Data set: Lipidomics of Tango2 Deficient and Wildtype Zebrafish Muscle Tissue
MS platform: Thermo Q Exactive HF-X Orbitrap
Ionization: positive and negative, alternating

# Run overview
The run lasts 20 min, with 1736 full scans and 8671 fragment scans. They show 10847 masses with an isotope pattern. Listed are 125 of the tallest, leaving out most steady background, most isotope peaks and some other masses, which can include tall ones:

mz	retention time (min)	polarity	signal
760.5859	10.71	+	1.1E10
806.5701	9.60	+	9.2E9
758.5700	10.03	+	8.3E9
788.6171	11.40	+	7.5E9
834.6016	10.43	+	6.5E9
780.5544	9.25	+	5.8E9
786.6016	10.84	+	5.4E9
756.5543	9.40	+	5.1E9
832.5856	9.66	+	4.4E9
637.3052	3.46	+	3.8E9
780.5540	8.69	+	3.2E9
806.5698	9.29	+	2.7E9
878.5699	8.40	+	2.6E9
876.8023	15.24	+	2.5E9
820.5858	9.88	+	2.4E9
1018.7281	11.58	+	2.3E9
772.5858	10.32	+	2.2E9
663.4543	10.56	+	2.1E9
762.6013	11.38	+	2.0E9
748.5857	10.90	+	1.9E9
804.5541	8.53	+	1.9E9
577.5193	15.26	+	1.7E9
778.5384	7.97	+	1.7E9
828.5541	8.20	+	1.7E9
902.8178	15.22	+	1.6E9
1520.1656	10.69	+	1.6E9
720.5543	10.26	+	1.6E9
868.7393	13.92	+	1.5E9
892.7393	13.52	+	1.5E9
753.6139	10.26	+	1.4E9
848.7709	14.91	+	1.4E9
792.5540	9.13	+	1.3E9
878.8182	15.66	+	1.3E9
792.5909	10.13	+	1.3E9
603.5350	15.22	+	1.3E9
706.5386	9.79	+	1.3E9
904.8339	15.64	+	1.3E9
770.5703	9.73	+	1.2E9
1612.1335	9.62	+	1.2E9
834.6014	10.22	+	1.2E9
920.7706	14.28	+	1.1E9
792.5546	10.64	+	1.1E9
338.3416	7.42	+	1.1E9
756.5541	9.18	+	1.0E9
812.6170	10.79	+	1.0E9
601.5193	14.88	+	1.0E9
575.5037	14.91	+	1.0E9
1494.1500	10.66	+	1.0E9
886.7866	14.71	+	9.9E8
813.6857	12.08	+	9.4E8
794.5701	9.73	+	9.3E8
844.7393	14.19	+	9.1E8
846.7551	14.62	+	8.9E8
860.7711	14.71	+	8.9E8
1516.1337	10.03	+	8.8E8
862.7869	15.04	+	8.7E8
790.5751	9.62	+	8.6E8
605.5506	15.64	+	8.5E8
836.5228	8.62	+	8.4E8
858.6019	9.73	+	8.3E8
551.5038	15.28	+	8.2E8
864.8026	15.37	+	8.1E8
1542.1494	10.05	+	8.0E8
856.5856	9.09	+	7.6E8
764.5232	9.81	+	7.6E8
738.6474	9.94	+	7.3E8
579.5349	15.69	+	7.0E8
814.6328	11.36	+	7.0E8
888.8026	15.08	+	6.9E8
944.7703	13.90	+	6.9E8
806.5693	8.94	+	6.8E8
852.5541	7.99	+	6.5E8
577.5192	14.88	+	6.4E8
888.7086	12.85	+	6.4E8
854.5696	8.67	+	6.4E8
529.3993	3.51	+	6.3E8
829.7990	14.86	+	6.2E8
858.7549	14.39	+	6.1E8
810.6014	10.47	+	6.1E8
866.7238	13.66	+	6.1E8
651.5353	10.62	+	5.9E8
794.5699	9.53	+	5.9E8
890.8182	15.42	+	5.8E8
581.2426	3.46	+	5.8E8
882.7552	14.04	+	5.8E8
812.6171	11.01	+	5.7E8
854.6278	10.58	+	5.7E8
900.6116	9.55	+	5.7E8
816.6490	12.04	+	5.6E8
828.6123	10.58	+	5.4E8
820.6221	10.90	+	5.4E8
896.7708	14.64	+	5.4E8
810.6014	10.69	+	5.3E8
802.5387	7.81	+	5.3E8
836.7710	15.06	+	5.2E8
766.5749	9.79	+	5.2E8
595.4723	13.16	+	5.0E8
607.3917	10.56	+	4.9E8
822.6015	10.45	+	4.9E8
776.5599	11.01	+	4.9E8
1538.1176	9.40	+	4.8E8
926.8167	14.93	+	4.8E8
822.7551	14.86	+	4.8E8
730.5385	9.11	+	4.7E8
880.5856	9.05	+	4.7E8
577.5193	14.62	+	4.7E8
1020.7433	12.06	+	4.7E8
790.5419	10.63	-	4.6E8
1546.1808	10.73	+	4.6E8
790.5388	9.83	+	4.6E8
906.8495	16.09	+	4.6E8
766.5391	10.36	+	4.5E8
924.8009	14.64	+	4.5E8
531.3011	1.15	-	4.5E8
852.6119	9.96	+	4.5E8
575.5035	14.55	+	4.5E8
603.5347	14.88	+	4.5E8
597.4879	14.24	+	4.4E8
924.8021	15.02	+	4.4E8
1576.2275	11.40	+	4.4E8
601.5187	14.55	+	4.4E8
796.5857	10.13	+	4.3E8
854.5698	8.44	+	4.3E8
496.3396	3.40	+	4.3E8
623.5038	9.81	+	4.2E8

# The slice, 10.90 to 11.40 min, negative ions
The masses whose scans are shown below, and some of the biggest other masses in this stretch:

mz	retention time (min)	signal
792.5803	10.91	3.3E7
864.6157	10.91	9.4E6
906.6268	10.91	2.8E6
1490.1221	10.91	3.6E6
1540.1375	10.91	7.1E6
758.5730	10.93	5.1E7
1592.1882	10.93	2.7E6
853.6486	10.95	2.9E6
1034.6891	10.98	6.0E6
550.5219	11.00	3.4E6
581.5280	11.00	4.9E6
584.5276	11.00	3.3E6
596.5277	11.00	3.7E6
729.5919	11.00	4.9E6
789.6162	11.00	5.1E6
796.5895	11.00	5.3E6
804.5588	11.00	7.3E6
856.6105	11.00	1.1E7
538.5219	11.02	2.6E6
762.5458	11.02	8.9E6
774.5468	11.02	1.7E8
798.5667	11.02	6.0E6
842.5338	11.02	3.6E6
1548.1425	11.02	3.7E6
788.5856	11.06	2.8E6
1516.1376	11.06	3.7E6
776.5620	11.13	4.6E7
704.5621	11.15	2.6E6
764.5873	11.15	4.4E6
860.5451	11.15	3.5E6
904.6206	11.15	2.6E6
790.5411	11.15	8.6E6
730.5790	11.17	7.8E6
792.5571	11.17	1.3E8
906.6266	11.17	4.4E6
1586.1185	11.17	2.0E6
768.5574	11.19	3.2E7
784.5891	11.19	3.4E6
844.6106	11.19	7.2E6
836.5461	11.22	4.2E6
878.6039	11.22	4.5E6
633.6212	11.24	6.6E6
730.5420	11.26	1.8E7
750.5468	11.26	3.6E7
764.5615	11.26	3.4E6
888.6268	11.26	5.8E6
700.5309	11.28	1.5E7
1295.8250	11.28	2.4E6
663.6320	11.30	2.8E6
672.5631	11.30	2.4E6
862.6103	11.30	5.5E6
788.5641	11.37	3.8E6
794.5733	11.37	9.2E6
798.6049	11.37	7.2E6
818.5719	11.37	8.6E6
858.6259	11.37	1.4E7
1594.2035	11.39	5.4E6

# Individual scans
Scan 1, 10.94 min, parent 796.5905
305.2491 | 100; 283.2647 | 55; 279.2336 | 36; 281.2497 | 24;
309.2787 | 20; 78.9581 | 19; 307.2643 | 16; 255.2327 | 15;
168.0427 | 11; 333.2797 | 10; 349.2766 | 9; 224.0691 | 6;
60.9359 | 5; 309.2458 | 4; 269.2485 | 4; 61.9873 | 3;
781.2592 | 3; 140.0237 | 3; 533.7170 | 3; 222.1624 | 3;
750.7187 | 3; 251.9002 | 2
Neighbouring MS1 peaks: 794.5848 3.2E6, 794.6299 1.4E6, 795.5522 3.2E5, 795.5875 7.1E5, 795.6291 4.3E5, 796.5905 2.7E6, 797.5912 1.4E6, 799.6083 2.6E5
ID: Ion C45H83NO8P-, likely [M-H]- of C45H84NO8P; structure open. Class: Glycerophospholipids. This scan alone may not settle the call.

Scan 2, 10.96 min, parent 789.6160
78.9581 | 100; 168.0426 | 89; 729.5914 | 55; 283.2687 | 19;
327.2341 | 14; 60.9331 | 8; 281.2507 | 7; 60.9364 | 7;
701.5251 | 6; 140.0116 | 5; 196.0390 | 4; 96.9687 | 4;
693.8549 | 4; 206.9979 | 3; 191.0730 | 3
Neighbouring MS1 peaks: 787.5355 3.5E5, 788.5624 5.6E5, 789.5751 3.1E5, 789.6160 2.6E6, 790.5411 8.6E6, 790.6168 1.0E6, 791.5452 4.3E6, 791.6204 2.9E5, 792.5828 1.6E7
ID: Fragments: 729.5914 C41H82N2O6P-, 327.2341 C22H31O2-, 281.2507 C18H33O2-. [M+HCOO]- of SM 37:1;O2, C42H85N2O6P (rule-based lipid annotation). Only the total of carbons and double bonds is known.

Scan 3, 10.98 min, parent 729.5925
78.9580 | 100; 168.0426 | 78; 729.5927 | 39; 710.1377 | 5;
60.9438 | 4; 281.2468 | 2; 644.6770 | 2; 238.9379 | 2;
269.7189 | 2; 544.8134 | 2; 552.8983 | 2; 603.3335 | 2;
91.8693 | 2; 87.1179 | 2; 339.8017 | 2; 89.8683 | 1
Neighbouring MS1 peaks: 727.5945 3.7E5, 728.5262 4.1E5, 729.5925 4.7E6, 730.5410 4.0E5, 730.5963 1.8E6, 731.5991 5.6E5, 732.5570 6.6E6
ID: Elutes with scan 2, which has this ion among its fragments, so it may be a piece formed before the scan. From this scan alone: Tentative composition C41H82N2O6P-.

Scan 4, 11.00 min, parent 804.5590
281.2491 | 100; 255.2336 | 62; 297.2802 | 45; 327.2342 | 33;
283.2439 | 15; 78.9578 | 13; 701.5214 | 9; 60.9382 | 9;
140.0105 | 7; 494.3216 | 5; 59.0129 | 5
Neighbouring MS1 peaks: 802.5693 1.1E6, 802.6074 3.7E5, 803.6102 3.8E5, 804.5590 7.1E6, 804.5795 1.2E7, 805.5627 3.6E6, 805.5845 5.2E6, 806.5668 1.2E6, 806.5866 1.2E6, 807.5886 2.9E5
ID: Assigned ions: 281.2491 C18H33O2-, 255.2336 C16H31O2-. Tentative composition C46H79NO8P-. The spectrum may be mixed.

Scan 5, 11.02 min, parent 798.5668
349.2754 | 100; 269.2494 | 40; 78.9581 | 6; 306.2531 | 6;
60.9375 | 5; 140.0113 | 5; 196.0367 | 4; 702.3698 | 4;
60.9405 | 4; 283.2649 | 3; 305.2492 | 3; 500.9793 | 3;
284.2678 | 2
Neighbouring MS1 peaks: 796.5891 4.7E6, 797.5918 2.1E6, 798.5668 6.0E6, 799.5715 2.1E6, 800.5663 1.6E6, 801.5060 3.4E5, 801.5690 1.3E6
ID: Fragments: 349.2754 C22H37O3-, 269.2494 C17H33O2-. Tentative composition C44H81NO9P-.

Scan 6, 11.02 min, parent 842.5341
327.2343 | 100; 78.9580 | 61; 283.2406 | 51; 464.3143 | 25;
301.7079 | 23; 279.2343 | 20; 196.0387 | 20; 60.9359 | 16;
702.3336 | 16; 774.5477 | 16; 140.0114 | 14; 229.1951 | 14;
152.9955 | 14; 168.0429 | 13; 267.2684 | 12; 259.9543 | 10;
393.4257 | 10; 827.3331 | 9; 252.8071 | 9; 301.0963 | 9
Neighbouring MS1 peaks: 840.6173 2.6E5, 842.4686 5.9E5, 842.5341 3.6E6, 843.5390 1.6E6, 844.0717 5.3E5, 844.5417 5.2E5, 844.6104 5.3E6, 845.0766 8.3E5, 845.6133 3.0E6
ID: Tentatively the lipid PE O-40:7 (C45H78NO7P, [M-H+HCOONa]-). Another ion of the same compound would help confirm this.

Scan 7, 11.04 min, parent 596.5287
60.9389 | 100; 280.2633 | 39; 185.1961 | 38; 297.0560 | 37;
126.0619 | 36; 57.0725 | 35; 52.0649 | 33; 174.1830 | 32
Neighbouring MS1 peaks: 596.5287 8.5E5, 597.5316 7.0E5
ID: Tentative composition C36H70NO5-. Another ion of the same compound would help confirm this. Some main peaks are unassigned, so the spectrum may be mixed.

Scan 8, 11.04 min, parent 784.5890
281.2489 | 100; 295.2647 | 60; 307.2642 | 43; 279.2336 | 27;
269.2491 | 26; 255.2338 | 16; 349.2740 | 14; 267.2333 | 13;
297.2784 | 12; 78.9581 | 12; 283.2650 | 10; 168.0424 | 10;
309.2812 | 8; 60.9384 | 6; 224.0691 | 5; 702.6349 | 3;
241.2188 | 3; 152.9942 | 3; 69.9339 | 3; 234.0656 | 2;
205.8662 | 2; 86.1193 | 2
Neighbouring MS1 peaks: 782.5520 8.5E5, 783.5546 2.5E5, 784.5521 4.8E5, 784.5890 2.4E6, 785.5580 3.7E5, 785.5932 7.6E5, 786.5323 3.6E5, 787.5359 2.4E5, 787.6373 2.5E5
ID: Fragments: 295.2647 C19H35O2-, 281.2489 C18H33O2-. Ion C44H83NO8P-, likely [M-H]- of C44H84NO8P; structure open.

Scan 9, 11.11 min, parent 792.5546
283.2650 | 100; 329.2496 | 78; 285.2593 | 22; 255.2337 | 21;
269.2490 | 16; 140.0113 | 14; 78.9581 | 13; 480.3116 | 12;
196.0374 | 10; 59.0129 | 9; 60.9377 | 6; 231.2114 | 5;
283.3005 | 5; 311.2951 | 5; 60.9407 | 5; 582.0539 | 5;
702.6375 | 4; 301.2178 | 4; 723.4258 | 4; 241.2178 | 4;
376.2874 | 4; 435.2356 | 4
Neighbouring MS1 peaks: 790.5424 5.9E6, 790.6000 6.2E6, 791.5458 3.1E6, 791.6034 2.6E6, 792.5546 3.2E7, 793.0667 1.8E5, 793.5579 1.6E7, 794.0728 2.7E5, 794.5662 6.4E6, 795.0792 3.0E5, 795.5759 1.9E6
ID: Fragments: 329.2496 C22H33O2-, 285.2593 C21H33-, 283.2650 C18H35O2-. phosphatidylethanolamine; PE 18:0_22:5; C45H80NO8P; [M-H]-.

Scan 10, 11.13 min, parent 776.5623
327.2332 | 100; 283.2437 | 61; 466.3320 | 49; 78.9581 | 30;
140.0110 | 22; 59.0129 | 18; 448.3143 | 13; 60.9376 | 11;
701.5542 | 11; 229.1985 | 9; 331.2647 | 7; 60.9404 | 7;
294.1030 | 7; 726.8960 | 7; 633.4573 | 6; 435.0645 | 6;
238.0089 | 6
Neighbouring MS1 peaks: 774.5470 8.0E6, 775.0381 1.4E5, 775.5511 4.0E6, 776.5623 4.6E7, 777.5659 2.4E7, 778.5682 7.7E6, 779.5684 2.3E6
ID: Assigned ions: 466.3320 C23H49NO6P-, 331.2647 C22H35O2-, 283.2437 C21H31-. Tentatively the lipid PE O-40:6 (C45H80NO7P, [M-H]-).

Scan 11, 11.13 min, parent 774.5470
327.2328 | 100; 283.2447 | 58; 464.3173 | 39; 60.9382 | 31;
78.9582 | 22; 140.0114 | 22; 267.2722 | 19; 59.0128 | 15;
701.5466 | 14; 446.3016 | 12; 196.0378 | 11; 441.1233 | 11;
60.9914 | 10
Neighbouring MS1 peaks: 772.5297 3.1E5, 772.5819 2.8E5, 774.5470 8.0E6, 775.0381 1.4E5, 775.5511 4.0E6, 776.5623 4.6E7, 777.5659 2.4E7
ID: Appears at about the same time as scan 6, and together they fit one molecule, C45H78NO7P, as [M-H+HCOONa]- there and [M-H]- here. Probably PE O-40:7, C45H78NO7P, as [M-H]-. This scan alone may not settle the call.

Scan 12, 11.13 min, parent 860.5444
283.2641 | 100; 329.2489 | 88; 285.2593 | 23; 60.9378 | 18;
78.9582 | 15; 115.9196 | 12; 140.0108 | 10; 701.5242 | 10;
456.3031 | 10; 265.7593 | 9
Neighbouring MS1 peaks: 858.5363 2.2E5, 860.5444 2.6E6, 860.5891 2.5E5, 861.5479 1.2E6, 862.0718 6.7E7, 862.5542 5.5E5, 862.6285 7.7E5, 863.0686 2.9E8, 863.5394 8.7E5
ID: Appears at about the same time as scan 9, and the two masses fit one molecule, C45H80NO8P, as [M-H]- there and [M-H+HCOONa]- here. So this ion is probably C46H80NNaO10P-.

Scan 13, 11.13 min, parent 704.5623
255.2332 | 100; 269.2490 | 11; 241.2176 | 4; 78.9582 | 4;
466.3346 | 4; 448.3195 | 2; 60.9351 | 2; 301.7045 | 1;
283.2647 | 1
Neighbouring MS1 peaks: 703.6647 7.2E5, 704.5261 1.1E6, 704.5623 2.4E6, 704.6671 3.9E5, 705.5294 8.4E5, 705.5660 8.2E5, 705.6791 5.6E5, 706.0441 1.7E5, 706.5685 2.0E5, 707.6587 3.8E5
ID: Fragments: 269.2490 C17H33O2-, 255.2332 C16H31O2-. Ion C39H79NO7P-, likely [M-H]- of C39H80NO7P; structure open. Class: Glycerophospholipids.

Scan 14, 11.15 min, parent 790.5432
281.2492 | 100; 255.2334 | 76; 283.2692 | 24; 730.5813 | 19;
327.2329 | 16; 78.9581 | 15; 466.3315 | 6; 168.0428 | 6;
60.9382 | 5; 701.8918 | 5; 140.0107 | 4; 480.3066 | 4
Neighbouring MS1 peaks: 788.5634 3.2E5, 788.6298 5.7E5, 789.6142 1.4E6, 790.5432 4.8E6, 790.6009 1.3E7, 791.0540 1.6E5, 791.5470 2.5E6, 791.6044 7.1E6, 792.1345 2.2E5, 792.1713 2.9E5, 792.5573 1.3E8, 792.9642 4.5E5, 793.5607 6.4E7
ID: Peaks explained: 466.3315 C23H49NO6P-, 281.2492 C18H33O2-, 255.2334 C16H31O2-, 168.0428 C4H11NO4P-. Ion C45H77NO8P-, likely [M-H]- of C45H78NO8P; structure open. Class: Glycerophospholipids. The spectrum may be mixed.
Possible structures for C45H78NO8P [M-H]- (probability):
- PE-NMe2(22:6(4Z,7Z,10Z,13Z,16Z,19Z)/16:0), CCC=CCC=CCC=CCC=CCC=CCC=CCCC(=O)OCC(COP(=O)(O)OCCN(C)C)OC(=O)CCCCCCCCCCCCCCC: 0.14
- PE-NMe2(16:0/22:6(4Z,7Z,10Z,13Z,16Z,19Z)), CCC=CCC=CCC=CCC=CCC=CCC=CCCC(=O)OC(COC(=O)CCCCCCCCCCCCCCC)COP(=O)(O)OCCN(C)C: 0.13
- PE-NMe2(20:5(5Z,8Z,11Z,14Z,17Z)/18:1(9Z)), CCC=CCC=CCC=CCC=CCC=CCCCC(=O)OCC(COP(=O)(O)OCCN(C)C)OC(=O)CCCCCCCC=CCCCCCCCC: 0.09
- PE-NMe2(18:1(9Z)/20:5(5Z,8Z,11Z,14Z,17Z)), CCC=CCC=CCC=CCC=CCC=CCCCC(=O)OC(COC(=O)CCCCCCCC=CCCCCCCCC)COP(=O)(O)OCCN(C)C: 0.07
- something else: 0.57

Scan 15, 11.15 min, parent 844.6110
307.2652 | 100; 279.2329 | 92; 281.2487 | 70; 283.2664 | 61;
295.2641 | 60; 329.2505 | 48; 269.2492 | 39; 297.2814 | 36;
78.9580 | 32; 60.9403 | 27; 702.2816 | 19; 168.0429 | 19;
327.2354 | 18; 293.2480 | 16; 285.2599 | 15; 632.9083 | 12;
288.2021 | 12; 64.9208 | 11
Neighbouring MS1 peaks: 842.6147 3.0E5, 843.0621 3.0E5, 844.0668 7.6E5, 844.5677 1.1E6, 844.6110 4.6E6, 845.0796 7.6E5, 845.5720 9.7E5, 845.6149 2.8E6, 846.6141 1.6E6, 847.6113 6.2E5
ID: Peaks explained: 307.2652 C20H35O2-, 281.2487 C18H33O2-, 279.2329 C18H31O2-. Tentative composition C46H87NO10P-.

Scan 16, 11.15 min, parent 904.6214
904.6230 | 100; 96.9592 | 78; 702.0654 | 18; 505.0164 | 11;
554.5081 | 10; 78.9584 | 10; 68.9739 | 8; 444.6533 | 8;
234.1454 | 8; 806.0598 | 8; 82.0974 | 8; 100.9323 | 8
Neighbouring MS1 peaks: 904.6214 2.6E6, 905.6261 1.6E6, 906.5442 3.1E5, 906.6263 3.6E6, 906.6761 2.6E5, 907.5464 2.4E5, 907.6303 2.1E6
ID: Tentative composition C48H90NO12S-.

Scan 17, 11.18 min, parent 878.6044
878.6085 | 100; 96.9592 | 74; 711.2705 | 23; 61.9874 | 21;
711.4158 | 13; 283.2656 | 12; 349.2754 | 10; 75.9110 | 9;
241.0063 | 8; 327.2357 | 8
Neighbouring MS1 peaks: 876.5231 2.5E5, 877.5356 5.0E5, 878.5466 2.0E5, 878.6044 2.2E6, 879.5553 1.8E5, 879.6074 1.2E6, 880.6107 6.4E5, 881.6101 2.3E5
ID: Fragments: 349.2754 C22H37O3-, 283.2656 C18H35O2-. Tentative composition C46H88NO12S-.

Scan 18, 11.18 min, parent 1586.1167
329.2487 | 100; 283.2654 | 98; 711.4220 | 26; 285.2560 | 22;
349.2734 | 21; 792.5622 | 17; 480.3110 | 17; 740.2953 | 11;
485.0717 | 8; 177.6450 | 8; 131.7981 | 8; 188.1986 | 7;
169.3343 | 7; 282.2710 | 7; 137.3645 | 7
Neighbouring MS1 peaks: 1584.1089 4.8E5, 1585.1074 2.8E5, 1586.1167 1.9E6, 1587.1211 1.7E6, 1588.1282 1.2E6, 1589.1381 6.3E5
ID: Elutes with scan 9, and the two masses fit one molecule, C45H80NO8P, as [M-H]- there and [2M-H]- here. [2M-H]- of PE 40:5, C45H80NO8P. Another ion of the same compound would help confirm this.

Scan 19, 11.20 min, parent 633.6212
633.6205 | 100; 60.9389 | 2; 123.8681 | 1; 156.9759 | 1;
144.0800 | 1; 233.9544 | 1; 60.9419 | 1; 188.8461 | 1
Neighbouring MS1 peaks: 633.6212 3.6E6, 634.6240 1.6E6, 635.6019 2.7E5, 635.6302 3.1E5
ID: Likely inorganic or metal-containing ion.

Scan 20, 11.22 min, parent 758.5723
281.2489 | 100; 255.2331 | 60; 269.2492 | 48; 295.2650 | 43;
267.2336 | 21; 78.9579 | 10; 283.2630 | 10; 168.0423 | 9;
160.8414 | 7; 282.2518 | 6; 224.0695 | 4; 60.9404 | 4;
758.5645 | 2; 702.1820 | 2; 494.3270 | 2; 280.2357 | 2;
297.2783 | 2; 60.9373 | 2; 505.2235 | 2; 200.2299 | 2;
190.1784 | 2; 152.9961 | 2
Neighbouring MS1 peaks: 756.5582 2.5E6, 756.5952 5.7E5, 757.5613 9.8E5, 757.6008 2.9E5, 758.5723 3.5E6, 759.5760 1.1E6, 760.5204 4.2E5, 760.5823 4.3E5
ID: Marker ions: 281.2489 fatty acyl carboxylate 18:1, 255.2331 fatty acyl carboxylate 16:0, 152.9961 glycerophosphate minus water. Tentative: PC 34:1 (C42H82NO8P, [M-H]-).

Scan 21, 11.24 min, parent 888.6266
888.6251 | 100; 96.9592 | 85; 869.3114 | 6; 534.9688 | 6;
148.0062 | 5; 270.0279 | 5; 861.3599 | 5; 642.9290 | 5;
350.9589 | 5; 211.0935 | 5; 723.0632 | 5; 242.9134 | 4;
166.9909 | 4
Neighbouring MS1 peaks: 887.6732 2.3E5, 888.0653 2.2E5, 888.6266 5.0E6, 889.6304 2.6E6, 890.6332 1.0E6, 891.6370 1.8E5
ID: Tentative composition C48H90NO11S-. This scan alone may not settle the call.

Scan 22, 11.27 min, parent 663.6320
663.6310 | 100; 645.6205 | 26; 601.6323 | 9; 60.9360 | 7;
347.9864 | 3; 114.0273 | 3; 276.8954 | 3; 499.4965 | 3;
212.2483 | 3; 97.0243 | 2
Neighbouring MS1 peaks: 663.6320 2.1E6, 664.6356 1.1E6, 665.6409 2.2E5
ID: Ion C43H83O4-, likely [M-H]- of C43H84O4; structure open. Class: Fatty Acyls. This scan alone may not settle the call.
Possible structures for C43H84O4 [M-H]- (probability):
- tritetracontanedioic acid, O=C(O)CCCCCCCCCCCCCCCCCCCCCCCCCCCCCCCCCCCCCCCCCC(=O)O: 0.08
- 2,2-bis(15-methylhexadecyl)nonanedioic acid, CC(C)CCCCCCCCCCCCCCC(CCCCCCCCCCCCCCC(C)C)(CCCCCCC(=O)O)C(=O)O: 0.07
- 2,2-bis(16-methylheptadecyl)heptanedioic acid, CC(C)CCCCCCCCCCCCCCCC(CCCCCCCCCCCCCCCC(C)C)(CCCCC(=O)O)C(=O)O: 0.03
- something else: 0.82

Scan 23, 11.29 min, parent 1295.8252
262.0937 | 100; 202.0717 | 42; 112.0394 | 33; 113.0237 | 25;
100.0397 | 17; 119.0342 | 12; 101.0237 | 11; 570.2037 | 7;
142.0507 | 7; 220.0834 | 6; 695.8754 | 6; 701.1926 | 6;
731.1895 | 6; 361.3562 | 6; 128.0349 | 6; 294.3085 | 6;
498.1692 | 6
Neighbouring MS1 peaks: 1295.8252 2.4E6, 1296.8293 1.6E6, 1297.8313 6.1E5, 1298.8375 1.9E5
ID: Tentative composition C65H119N2O23-. Another ion of the same compound would help confirm this.

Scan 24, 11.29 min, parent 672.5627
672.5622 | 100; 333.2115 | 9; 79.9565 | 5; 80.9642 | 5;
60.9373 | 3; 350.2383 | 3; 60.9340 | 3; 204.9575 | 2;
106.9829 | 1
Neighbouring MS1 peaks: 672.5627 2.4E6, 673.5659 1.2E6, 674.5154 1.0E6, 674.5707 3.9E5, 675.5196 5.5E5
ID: Likely inorganic or metal-containing ion.

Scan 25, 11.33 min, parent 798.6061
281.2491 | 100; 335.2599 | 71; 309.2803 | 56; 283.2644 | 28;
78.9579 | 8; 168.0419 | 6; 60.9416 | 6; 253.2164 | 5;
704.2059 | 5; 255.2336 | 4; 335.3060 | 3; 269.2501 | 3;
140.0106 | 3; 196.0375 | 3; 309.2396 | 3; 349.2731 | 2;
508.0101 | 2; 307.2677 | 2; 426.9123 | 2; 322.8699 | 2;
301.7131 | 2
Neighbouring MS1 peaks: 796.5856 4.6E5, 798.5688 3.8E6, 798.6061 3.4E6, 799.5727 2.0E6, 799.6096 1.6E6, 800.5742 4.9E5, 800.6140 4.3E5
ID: Ion C45H85NO8P-, likely [M-H]- of C45H86NO8P; structure open. Class: Glycerophospholipids. The spectrum may be mixed.
Possible structures for C45H86NO8P [M-H]- (probability):
- CCCCCCC=CCCCCCCCCCCCC(=O)OC(COC(=O)CCCCCCCCCC=CCCCCCC)COP(=O)(O)OCCN(C)C: 0.07
- Pe-nme2(20:1(11Z)/18:1(11Z)), CCCCCCC=CCCCCCCCCCC(=O)OC(COC(=O)CCCCCCCCCC=CCCCCCCCC)COP(=O)(O)OCCN(C)C: 0.05
- something else: 0.88

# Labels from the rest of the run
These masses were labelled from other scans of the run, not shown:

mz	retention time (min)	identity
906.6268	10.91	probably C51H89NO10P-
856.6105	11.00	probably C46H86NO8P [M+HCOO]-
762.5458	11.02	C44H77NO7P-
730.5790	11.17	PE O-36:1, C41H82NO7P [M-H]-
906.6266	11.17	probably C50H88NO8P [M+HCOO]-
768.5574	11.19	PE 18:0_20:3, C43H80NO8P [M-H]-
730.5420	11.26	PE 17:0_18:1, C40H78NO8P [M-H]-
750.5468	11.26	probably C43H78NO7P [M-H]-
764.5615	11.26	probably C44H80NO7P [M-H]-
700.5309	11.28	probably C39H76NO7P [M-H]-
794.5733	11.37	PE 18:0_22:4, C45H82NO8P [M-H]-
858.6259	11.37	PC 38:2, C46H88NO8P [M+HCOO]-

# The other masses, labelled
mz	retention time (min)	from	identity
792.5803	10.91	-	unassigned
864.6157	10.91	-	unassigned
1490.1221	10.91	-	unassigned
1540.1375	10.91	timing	probably [2M+Na-2H]- of the molecule that gives 758.5730 (tentatively PC 34:1 or an isomer)
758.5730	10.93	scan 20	tentatively PC 34:1 or an isomer, C42H82NO8P [M-H]-
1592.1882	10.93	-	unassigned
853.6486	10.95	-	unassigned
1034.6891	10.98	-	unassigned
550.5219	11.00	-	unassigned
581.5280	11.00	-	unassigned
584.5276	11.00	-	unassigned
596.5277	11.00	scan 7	tentatively C36H70NO5- (the spectrum may be mixed)
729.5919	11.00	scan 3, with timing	C41H82N2O6P-, probably an in-source fragment of the molecule that gives 789.6162 (SM 37:1;O2)
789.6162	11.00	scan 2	SM 37:1;O2, C42H85N2O6P [M+HCOO]-
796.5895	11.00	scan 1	probably C45H84NO8P [M-H]-
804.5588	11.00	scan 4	tentatively C46H79NO8P- (the spectrum may be mixed)
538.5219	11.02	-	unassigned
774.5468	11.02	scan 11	likely PE O-40:7, C45H78NO7P [M-H]-
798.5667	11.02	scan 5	tentatively C44H81NO9P-
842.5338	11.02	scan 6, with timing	probably [M-H+HCOONa]- of the molecule that gives 774.5468 (likely PE O-40:7)
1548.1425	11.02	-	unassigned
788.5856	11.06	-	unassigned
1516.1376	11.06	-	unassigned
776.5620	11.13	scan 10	tentatively PE O-40:6, C45H80NO7P [M-H]-
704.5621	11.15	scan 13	probably C39H80NO7P [M-H]-
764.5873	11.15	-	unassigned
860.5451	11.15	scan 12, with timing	probably [M-H+HCOONa]- of the molecule that gives 792.5571 (PE 18:0_22:5)
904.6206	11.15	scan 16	tentatively C48H90NO12S-
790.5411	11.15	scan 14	probably C45H78NO8P [M-H]- (the spectrum may be mixed)
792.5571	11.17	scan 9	PE 18:0_22:5, C45H80NO8P [M-H]-
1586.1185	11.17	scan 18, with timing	probably [2M-H]- of the molecule that gives 792.5571 (PE 18:0_22:5)
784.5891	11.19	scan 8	probably C44H84NO8P [M-H]-
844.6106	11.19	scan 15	tentatively C46H87NO10P-
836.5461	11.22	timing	probably [M-H+HCOONa]- of the molecule that gives 768.5574 (PE 18:0_20:3)
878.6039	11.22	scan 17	tentatively C46H88NO12S-
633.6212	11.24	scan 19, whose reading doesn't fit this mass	unassigned
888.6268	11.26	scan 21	tentatively C48H90NO11S-
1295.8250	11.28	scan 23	tentatively C65H119N2O23-
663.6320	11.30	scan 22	probably C43H84O4 [M-H]-
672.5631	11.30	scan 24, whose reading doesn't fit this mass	unassigned
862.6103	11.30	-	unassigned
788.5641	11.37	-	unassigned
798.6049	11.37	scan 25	probably C45H86NO8P [M-H]- (the spectrum may be mixed)
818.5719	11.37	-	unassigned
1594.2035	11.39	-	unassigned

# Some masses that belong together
- At 10.93 min, 2 masses probably come from one molecule, tentatively PC 34:1 or an isomer (C42H82NO8P): 758.5730 [M-H]- and 1540.1375 [2M+Na-2H]-.
- At 11.00 min, 2 masses probably come from one molecule, SM 37:1;O2 (C42H85N2O6P): 789.6162 [M+HCOO]- and 729.5919 fragment.
- At 11.02 min, 2 masses probably come from one molecule, likely PE O-40:7 (C45H78NO7P): 774.5468 [M-H]- and 842.5338 [M-H+HCOONa]-.
- At 11.17 min, 3 masses probably come from one molecule, PE 18:0_22:5 (C45H80NO8P): 792.5571 [M-H]-, 860.5451 [M-H+HCOONa]- and 1586.1185 [2M-H]-.
- At 11.19 min, 2 masses probably come from one molecule, PE 18:0_20:3 (C43H80NO8P): 768.5574 [M-H]- and 836.5461 [M-H+HCOONa]-.